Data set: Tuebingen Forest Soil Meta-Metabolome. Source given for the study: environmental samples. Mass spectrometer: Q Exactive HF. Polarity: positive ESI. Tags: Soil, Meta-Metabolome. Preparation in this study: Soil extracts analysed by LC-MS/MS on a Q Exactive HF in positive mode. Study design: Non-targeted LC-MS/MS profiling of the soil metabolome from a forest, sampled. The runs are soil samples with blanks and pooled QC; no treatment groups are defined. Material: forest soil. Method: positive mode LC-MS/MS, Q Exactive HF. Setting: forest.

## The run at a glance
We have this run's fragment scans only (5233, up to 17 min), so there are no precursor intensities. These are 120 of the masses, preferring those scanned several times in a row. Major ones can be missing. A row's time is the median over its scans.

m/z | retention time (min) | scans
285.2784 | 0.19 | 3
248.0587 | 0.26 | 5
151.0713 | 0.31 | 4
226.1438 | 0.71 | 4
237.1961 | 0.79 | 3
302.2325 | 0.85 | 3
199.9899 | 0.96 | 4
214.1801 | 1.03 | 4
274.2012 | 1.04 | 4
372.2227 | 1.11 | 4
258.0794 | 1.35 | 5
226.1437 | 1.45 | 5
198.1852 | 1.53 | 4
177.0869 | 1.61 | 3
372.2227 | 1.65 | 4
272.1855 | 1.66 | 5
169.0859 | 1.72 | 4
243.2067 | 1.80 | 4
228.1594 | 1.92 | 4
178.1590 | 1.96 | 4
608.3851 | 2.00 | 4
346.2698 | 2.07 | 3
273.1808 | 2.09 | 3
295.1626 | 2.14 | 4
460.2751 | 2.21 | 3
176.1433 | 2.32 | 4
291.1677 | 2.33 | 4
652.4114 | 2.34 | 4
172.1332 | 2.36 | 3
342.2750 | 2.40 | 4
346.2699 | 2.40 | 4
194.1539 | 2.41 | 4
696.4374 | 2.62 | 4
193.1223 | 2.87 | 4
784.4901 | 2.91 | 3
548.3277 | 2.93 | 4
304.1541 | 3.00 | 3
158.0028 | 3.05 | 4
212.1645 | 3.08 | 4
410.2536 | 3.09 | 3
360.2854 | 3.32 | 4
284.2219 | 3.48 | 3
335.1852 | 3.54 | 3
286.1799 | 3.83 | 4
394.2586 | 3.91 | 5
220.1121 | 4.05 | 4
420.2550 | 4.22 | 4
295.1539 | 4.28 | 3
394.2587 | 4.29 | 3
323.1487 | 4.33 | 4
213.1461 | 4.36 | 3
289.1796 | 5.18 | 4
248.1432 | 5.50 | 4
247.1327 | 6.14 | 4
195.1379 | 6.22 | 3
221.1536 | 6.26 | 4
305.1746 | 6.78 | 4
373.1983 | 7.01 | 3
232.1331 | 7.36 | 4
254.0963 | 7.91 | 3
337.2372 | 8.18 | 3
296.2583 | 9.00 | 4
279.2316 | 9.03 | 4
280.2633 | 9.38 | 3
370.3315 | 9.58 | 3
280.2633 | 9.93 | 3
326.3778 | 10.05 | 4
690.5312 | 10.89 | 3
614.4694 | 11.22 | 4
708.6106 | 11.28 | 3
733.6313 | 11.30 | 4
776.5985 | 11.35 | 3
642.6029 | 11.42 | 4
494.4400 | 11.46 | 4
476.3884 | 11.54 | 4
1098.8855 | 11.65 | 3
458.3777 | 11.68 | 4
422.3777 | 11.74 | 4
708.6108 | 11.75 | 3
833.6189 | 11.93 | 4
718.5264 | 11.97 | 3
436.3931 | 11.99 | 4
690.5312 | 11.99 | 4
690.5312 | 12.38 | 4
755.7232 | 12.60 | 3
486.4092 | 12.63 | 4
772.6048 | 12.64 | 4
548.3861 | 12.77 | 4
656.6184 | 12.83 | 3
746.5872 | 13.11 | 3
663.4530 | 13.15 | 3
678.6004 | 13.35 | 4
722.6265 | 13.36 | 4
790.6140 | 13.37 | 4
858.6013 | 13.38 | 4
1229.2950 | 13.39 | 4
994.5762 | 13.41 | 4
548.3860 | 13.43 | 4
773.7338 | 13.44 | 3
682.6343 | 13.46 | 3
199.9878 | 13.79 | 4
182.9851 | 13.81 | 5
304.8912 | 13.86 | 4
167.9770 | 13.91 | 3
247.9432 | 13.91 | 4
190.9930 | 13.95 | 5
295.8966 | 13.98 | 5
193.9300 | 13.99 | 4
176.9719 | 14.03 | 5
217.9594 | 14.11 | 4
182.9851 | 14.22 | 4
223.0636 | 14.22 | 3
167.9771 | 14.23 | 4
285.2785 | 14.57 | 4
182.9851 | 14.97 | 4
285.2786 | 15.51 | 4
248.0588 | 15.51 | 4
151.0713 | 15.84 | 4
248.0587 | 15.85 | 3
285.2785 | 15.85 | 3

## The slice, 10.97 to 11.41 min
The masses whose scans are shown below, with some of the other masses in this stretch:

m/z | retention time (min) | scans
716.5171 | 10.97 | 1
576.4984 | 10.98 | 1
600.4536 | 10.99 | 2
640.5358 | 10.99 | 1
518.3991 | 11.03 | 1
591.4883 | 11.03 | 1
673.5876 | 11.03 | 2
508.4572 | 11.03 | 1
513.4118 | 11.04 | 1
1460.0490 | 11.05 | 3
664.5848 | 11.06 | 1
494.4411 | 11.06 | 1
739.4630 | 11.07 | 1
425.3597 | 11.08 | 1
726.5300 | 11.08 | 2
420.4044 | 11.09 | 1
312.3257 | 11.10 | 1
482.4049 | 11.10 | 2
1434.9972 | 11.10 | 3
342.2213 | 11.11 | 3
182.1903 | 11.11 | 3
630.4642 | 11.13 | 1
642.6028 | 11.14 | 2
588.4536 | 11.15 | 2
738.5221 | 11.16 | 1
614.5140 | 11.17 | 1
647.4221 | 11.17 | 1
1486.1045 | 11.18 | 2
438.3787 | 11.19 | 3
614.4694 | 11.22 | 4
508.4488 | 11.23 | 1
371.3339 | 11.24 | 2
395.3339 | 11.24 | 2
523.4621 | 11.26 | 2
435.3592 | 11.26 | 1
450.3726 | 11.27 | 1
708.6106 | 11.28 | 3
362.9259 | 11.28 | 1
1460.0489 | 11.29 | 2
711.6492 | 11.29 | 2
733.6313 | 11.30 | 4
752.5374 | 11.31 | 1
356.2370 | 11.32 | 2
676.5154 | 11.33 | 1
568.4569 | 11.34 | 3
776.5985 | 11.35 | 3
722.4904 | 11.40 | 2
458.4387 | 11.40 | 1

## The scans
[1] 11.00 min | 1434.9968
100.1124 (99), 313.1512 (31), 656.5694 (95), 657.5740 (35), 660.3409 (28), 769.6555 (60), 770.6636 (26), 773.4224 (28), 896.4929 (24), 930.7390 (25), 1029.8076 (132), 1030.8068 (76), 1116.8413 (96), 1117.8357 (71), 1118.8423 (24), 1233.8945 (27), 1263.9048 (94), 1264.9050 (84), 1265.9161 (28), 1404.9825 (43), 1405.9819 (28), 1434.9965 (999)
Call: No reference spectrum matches. No confident formula. Small ions: 100.1124 C6H14N+.

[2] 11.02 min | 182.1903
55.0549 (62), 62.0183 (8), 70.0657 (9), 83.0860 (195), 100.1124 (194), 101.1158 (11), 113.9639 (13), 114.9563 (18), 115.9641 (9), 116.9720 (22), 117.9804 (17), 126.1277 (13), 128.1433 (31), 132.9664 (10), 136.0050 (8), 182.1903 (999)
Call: Composition C12H24N+; not identified further. Confidence 1.00. Class: Organonitrogen compounds.
Assigned peaks: m/z 55.0549 C4H7+; m/z 70.0657 C4H8N+; m/z 83.0860 C6H11+ (C6H13N lost); m/z 100.1124 C6H14N+ (C6H10 lost); m/z 126.1277 C8H16N+ (C4H8 lost); m/z 128.1433 C8H18N+ (C4H6 lost); m/z 182.1903 C12H24N+ precursor

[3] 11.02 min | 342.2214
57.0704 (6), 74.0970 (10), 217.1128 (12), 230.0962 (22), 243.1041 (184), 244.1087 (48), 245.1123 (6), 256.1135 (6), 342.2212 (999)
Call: [M+H]+ of C25H27N; best candidate, uncertain: 7-octylbenzo[c]acridine, CCCCCCCCc1c2ccccc2nc2c1ccc1ccccc12. Confidence 0.50. Class: Quinolines and derivatives.
Assigned peaks: m/z 74.0970 C4H12N+; m/z 230.0962 C17H12N+; m/z 243.1041 C18H13N+•; m/z 342.2212 C25H28N+ precursor
Chance of each structure for C25H27N [M+H]+: 7-octylbenzo[c]acridine, CCCCCCCCc1c2ccccc2nc2c1ccc1ccccc12 50%; not listed 50%

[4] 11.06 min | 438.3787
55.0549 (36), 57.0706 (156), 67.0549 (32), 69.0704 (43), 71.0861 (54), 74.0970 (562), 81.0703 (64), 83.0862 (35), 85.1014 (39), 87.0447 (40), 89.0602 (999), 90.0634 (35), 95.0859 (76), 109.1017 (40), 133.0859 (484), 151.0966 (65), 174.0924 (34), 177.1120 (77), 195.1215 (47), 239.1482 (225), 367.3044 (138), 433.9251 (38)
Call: Composition C23H52NO6+; not identified further. Confidence 0.97. Class: Organooxygen compounds.
Assigned peaks: m/z 57.0706 C4H9+; m/z 69.0704 C5H9+; m/z 71.0861 C5H11+; m/z 81.0703 C6H9+; m/z 87.0447 C4H7O2+; m/z 95.0859 C7H11+; m/z 151.0966 C6H15O4+

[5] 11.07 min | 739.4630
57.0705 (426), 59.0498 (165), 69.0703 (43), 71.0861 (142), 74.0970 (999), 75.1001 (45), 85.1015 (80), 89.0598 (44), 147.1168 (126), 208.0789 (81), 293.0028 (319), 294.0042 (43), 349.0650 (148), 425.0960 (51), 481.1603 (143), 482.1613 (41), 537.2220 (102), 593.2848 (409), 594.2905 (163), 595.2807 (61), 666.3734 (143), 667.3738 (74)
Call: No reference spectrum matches. No confident formula. Small ions: 85.1015 C6H13+, 74.0970 C4H12N+, 71.0861 C5H11+.

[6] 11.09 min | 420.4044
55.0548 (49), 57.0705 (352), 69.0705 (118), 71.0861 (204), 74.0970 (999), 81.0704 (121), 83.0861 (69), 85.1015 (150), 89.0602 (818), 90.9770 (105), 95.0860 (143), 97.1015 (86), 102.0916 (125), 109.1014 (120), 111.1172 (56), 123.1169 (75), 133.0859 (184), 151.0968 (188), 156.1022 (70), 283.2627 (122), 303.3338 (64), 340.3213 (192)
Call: Composition C24H54NO4+; not identified further. Confidence 0.98. Class: Organooxygen compounds.
Assigned peaks: m/z 55.0548 C4H7+; m/z 57.0705 C4H9+; m/z 69.0705 C5H9+; m/z 71.0861 C5H11+; m/z 81.0704 C6H9+; m/z 83.0861 C6H11+; m/z 85.1015 C6H13+; m/z 95.0860 C7H11+; m/z 97.1015 C7H13+; m/z 109.1014 C8H13+; m/z 111.1172 C8H15+; m/z 123.1169 C9H15+; m/z 151.0968 C6H15O4+; m/z 340.3213 C21H42NO2+

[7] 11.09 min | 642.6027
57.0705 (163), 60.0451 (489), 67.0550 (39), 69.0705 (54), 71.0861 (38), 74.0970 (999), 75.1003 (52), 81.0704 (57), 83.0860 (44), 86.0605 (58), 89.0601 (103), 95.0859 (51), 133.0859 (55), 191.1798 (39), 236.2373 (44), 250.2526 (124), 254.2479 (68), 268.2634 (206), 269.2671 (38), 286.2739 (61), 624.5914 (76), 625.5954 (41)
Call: Lipid Cer 39:0;O4 (C39H79NO5, [M+H]+); chains and positions are not fixed. Confidence 0.91.
Assigned peaks: m/z 57.0705 C4H9+; m/z 60.0451 C2H6NO+; m/z 69.0705 C5H9+; m/z 74.0970 C4H12N+; m/z 81.0704 C6H9+; m/z 83.0860 C6H11+; m/z 86.0605 C4H8NO+; m/z 95.0859 C7H11+; m/z 236.2373 C16H30N+; m/z 250.2526 C17H32N+; m/z 254.2479 C16H32NO+; m/z 268.2634 C17H34NO+; m/z 286.2739 C17H36NO2+

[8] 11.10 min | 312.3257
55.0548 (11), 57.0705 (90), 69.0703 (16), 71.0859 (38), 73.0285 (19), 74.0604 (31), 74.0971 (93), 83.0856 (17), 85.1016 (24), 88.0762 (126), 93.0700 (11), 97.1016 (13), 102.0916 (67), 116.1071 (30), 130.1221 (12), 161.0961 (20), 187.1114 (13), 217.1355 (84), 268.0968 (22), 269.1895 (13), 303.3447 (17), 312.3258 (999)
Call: C20H42NO+; most likely C20H41NO as [M+H]+. No structure assigned. Confidence 0.97. Class: Fatty Acyls.
Assigned peaks: m/z 55.0548 C4H7+; m/z 57.0705 C4H9+; m/z 69.0703 C5H9+; m/z 71.0859 C5H11+; m/z 74.0604 C3H8NO+; m/z 74.0971 C4H12N+; m/z 83.0856 C6H11+; m/z 85.1016 C6H13+; m/z 88.0762 C4H10NO+; m/z 93.0700 C7H9+; m/z 97.1016 C7H13+; m/z 102.0916 C5H12NO+; m/z 116.1071 C6H14NO+; m/z 130.1221 C7H16NO+; m/z 312.3258 C20H42NO+ precursor
Chance of each structure for C20H41NO [M+H]+: Icosanamide, CCCCCCCCCCCCCCCCCCCC(N)=O 19%; not listed 81%

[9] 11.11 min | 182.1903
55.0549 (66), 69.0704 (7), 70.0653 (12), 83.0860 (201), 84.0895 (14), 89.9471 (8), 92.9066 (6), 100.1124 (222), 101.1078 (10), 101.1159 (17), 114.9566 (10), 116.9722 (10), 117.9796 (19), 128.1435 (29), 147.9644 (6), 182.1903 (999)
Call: Composition C12H24N+; not identified further. Confidence 1.00. Class: Organonitrogen compounds.
Assigned peaks: m/z 55.0549 C4H7+; m/z 70.0653 C4H8N+; m/z 83.0860 C6H11+ (C6H13N lost); m/z 100.1124 C6H14N+ (C6H10 lost); m/z 128.1435 C8H18N+ (C4H6 lost); m/z 182.1903 C12H24N+ precursor

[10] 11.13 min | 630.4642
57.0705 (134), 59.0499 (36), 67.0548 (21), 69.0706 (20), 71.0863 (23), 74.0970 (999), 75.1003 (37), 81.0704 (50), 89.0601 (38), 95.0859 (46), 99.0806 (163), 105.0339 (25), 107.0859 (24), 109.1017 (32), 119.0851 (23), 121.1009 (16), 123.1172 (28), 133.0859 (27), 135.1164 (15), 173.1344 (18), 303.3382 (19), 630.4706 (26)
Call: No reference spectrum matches. No confident formula. Small ions: 99.0806 C6H11O+, 81.0704 C6H9+, 74.0970 C4H12N+.

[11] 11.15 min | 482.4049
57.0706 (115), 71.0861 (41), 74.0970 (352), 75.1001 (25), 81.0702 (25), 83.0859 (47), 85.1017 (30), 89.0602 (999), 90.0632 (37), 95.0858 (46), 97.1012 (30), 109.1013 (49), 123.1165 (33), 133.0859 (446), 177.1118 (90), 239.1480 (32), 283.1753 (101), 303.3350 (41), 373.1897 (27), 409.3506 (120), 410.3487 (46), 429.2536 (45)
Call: Composition C25H56NO7+; not identified further. Confidence 0.95. Class: Organooxygen compounds.
Assigned peaks: m/z 57.0706 C4H9+; m/z 71.0861 C5H11+; m/z 83.0859 C6H11+; m/z 95.0858 C7H11+; m/z 109.1013 C8H13+; m/z 283.1753 C12H27O7+

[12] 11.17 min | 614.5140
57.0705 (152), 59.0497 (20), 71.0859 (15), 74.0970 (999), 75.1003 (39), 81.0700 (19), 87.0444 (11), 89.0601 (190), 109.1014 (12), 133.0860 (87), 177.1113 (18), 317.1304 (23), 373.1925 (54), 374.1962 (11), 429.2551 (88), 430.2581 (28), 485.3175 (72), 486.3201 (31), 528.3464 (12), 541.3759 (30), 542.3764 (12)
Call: Composition C39H68NO4+; not identified further. Confidence 0.99.
Assigned peaks: m/z 57.0705 C4H9+

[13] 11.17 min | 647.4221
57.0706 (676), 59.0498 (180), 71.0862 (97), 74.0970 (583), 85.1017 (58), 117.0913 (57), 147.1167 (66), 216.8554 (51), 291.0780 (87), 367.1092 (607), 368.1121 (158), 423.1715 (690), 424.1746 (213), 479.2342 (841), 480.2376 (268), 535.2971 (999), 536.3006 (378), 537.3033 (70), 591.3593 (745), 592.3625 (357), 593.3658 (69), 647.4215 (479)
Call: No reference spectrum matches. No confident formula. Precursor loses C4H8 to 591.3593. Small ions: 117.0913 C6H13O2+, 85.1017 C6H13+, 74.0970 C4H12N+.

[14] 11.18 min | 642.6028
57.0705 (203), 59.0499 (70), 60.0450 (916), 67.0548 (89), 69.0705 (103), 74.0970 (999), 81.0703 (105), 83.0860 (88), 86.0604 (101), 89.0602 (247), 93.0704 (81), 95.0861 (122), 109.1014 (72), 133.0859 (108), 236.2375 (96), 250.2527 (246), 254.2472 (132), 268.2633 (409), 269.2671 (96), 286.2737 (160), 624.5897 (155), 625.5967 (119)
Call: Lipid Cer 39:0;O4 (C39H79NO5, [M+H]+); chains and positions are not fixed. Confidence 0.91.
Assigned peaks: m/z 57.0705 C4H9+; m/z 59.0499 C3H7O+; m/z 60.0450 C2H6NO+; m/z 67.0548 C5H7+; m/z 69.0705 C5H9+; m/z 74.0970 C4H12N+; m/z 81.0703 C6H9+; m/z 83.0860 C6H11+; m/z 86.0604 C4H8NO+; m/z 93.0704 C7H9+; m/z 95.0861 C7H11+; m/z 109.1014 C8H13+; m/z 236.2375 C16H30N+; m/z 250.2527 C17H32N+; m/z 268.2633 C17H34NO+; m/z 286.2737 C17H36NO2+

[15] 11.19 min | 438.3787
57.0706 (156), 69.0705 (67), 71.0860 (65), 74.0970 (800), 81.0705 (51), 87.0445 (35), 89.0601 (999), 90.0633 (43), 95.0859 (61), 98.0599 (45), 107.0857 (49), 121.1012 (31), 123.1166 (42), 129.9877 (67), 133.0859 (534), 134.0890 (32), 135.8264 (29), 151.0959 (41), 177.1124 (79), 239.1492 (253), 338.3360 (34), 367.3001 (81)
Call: Composition C23H52NO6+; not identified further. Confidence 0.97. Class: Organooxygen compounds.
Assigned peaks: m/z 57.0706 C4H9+; m/z 69.0705 C5H9+; m/z 71.0860 C5H11+; m/z 81.0705 C6H9+; m/z 95.0859 C7H11+; m/z 107.0857 C8H11+; m/z 123.1166 C9H15+; m/z 151.0959 C6H15O4+; m/z 239.1492 C10H23O6+

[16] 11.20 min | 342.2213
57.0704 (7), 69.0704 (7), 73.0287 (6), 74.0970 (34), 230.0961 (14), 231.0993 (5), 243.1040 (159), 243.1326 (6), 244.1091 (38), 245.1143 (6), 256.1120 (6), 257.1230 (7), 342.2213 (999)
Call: Composition C25H28N+; not identified further. Confidence 0.98. Class: Quinolines and derivatives.
Assigned peaks: m/z 57.0704 C4H9+; m/z 69.0704 C5H9+; m/z 74.0970 C4H12N+; m/z 230.0961 C17H12N+; m/z 243.1040 C18H13N+•; m/z 342.2213 C25H28N+ precursor

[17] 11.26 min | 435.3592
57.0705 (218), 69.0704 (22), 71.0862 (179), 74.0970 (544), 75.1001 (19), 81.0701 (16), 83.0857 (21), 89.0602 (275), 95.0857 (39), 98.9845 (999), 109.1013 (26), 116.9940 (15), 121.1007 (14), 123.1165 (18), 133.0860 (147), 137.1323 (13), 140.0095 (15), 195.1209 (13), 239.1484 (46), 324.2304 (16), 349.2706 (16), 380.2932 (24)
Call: [M+H]+ of C24H51O4P; best candidate, uncertain: Tris(2-ethylhexyl)phosphate, CCCCC(CC)COP(=O)(OCC(CC)CCCC)OCC(CC)CCCC. Confidence 0.57. Class: Organic phosphoric acids and derivatives.
Assigned peaks: m/z 57.0705 C4H9+; m/z 71.0862 C5H11+; m/z 98.9845 H4O4P+
Chance of each structure for C24H51O4P [M+H]+: Tris(2-ethylhexyl)phosphate, CCCCC(CC)COP(=O)(OCC(CC)CCCC)OCC(CC)CCCC 57%; didodecyl hydrogen phosphate, CCCCCCCCCCCCOP(=O)(O)OCCCCCCCCCCCC 11%; 2-ethylhexyl hexadecyl hydrogen phosphate, CCCCCCCCCCCCCCCCOP(=O)(O)OCC(CC)CCCC 7%; bis(2-ethyldecyl) hydrogen phosphate, CCCCCCCCC(CC)COP(=O)(O)OCC(CC)CCCCCCCC 5%; not listed 20%

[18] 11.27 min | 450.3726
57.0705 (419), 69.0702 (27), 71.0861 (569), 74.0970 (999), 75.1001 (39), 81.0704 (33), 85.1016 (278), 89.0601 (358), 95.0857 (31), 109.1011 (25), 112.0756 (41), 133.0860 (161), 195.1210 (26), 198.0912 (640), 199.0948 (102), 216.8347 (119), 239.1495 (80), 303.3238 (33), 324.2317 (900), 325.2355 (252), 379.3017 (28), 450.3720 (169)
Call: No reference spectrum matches. No confident formula. Small ions: 89.0601 C4H9O2+, 85.1016 C6H13+, 74.0970 C4H12N+, 71.0861 C5H11+. Commonly read as 89.0601 (polyethylene glycol unit), though other structures fit.

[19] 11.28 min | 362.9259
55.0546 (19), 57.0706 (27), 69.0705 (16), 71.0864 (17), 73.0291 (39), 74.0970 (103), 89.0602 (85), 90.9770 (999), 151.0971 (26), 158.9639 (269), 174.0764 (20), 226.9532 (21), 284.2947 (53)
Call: Likely salt cluster ion. Confidence 0.94.

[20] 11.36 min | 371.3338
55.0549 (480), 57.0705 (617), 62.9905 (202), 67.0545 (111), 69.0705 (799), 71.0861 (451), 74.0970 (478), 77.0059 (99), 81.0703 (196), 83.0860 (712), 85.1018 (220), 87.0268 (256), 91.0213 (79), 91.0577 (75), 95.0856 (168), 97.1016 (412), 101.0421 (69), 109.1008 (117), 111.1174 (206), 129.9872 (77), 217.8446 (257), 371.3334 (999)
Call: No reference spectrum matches. No confident formula. Small ions: 111.1174 C8H15+, 97.1016 C7H13+, 95.0856 C7H11+, 85.1018 C6H13+, 83.0860 C6H11+, 81.0703 C6H9+, 67.0545 C5H7+.

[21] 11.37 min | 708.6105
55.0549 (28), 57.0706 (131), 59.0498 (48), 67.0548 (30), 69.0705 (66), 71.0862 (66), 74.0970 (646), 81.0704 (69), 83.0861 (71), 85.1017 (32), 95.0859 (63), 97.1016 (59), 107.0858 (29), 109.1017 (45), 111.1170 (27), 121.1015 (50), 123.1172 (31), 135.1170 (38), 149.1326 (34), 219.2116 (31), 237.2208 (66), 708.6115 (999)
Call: Ion formula probably C41H83NNaO6+. This ion alone may not settle the call. Confidence 0.79.
Assigned peaks: m/z 55.0549 C4H7+; m/z 57.0706 C4H9+; m/z 59.0498 C3H7O+; m/z 67.0548 C5H7+; m/z 69.0705 C5H9+; m/z 71.0862 C5H11+; m/z 74.0970 C4H12N+; m/z 81.0704 C6H9+; m/z 83.0861 C6H11+; m/z 85.1017 C6H13+; m/z 95.0859 C7H11+; m/z 97.1016 C7H13+; m/z 107.0858 C8H11+; m/z 109.1017 C8H13+; m/z 111.1170 C8H15+; m/z 123.1172 C9H15+; m/z 135.1170 C10H15+; m/z 149.1326 C11H17+; m/z 219.2116 C16H27+; m/z 237.2208 C16H29O+; m/z 708.6115 C41H83NNaO6+ precursor

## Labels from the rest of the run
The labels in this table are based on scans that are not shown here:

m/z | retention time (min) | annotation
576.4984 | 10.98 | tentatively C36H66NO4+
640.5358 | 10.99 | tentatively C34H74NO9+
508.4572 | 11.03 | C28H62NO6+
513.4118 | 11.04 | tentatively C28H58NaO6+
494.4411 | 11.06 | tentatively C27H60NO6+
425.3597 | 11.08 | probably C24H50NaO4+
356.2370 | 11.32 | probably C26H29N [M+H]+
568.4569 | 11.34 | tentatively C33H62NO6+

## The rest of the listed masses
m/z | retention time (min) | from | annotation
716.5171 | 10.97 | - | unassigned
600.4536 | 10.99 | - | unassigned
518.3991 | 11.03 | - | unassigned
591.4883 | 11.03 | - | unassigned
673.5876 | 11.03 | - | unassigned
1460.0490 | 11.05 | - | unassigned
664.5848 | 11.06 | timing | probably [M+Na]+ of the molecule that gives 642.6028 (Cer 39:0;O4)
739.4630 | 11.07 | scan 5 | unassigned
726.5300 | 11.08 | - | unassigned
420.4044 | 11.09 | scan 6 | C24H54NO4+
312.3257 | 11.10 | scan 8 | probably C20H41NO [M+H]+
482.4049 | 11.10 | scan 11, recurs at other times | C25H56NO7+ (perhaps background, or a peak's tail)
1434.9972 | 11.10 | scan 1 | unassigned
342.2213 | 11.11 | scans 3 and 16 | tentatively 7-octylbenzo[c]acridine, C25H27N [M+H]+
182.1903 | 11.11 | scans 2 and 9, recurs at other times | C12H24N+ (perhaps background, or a peak's tail)
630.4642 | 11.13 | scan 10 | unassigned
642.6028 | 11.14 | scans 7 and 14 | Cer 39:0;O4, C39H79NO5 [M+H]+
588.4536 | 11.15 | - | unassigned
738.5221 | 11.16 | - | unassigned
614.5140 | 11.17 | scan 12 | C39H68NO4+
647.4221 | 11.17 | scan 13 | unassigned
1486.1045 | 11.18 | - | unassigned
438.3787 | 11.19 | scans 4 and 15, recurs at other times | C23H52NO6+ (perhaps background, or a peak's tail)
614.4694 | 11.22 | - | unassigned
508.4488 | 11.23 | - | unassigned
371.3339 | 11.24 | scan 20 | unassigned
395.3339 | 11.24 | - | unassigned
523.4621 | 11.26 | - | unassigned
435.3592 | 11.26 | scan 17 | tentatively Tris(2-ethylhexyl)phosphate, C24H51O4P [M+H]+, usually a lab contaminant
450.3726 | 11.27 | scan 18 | unassigned
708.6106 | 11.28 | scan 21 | tentatively C41H83NNaO6+
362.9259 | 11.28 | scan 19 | probably a salt cluster ion
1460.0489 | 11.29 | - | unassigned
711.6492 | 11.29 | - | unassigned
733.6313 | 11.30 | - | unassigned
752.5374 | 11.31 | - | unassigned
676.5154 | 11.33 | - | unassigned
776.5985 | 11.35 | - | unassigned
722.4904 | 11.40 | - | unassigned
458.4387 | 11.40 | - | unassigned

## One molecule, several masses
- At 11.14 min, 2 masses probably come from one molecule, Cer 39:0;O4 (C39H79NO5): 642.6028 [M+H]+ and 664.5848 [M+Na]+.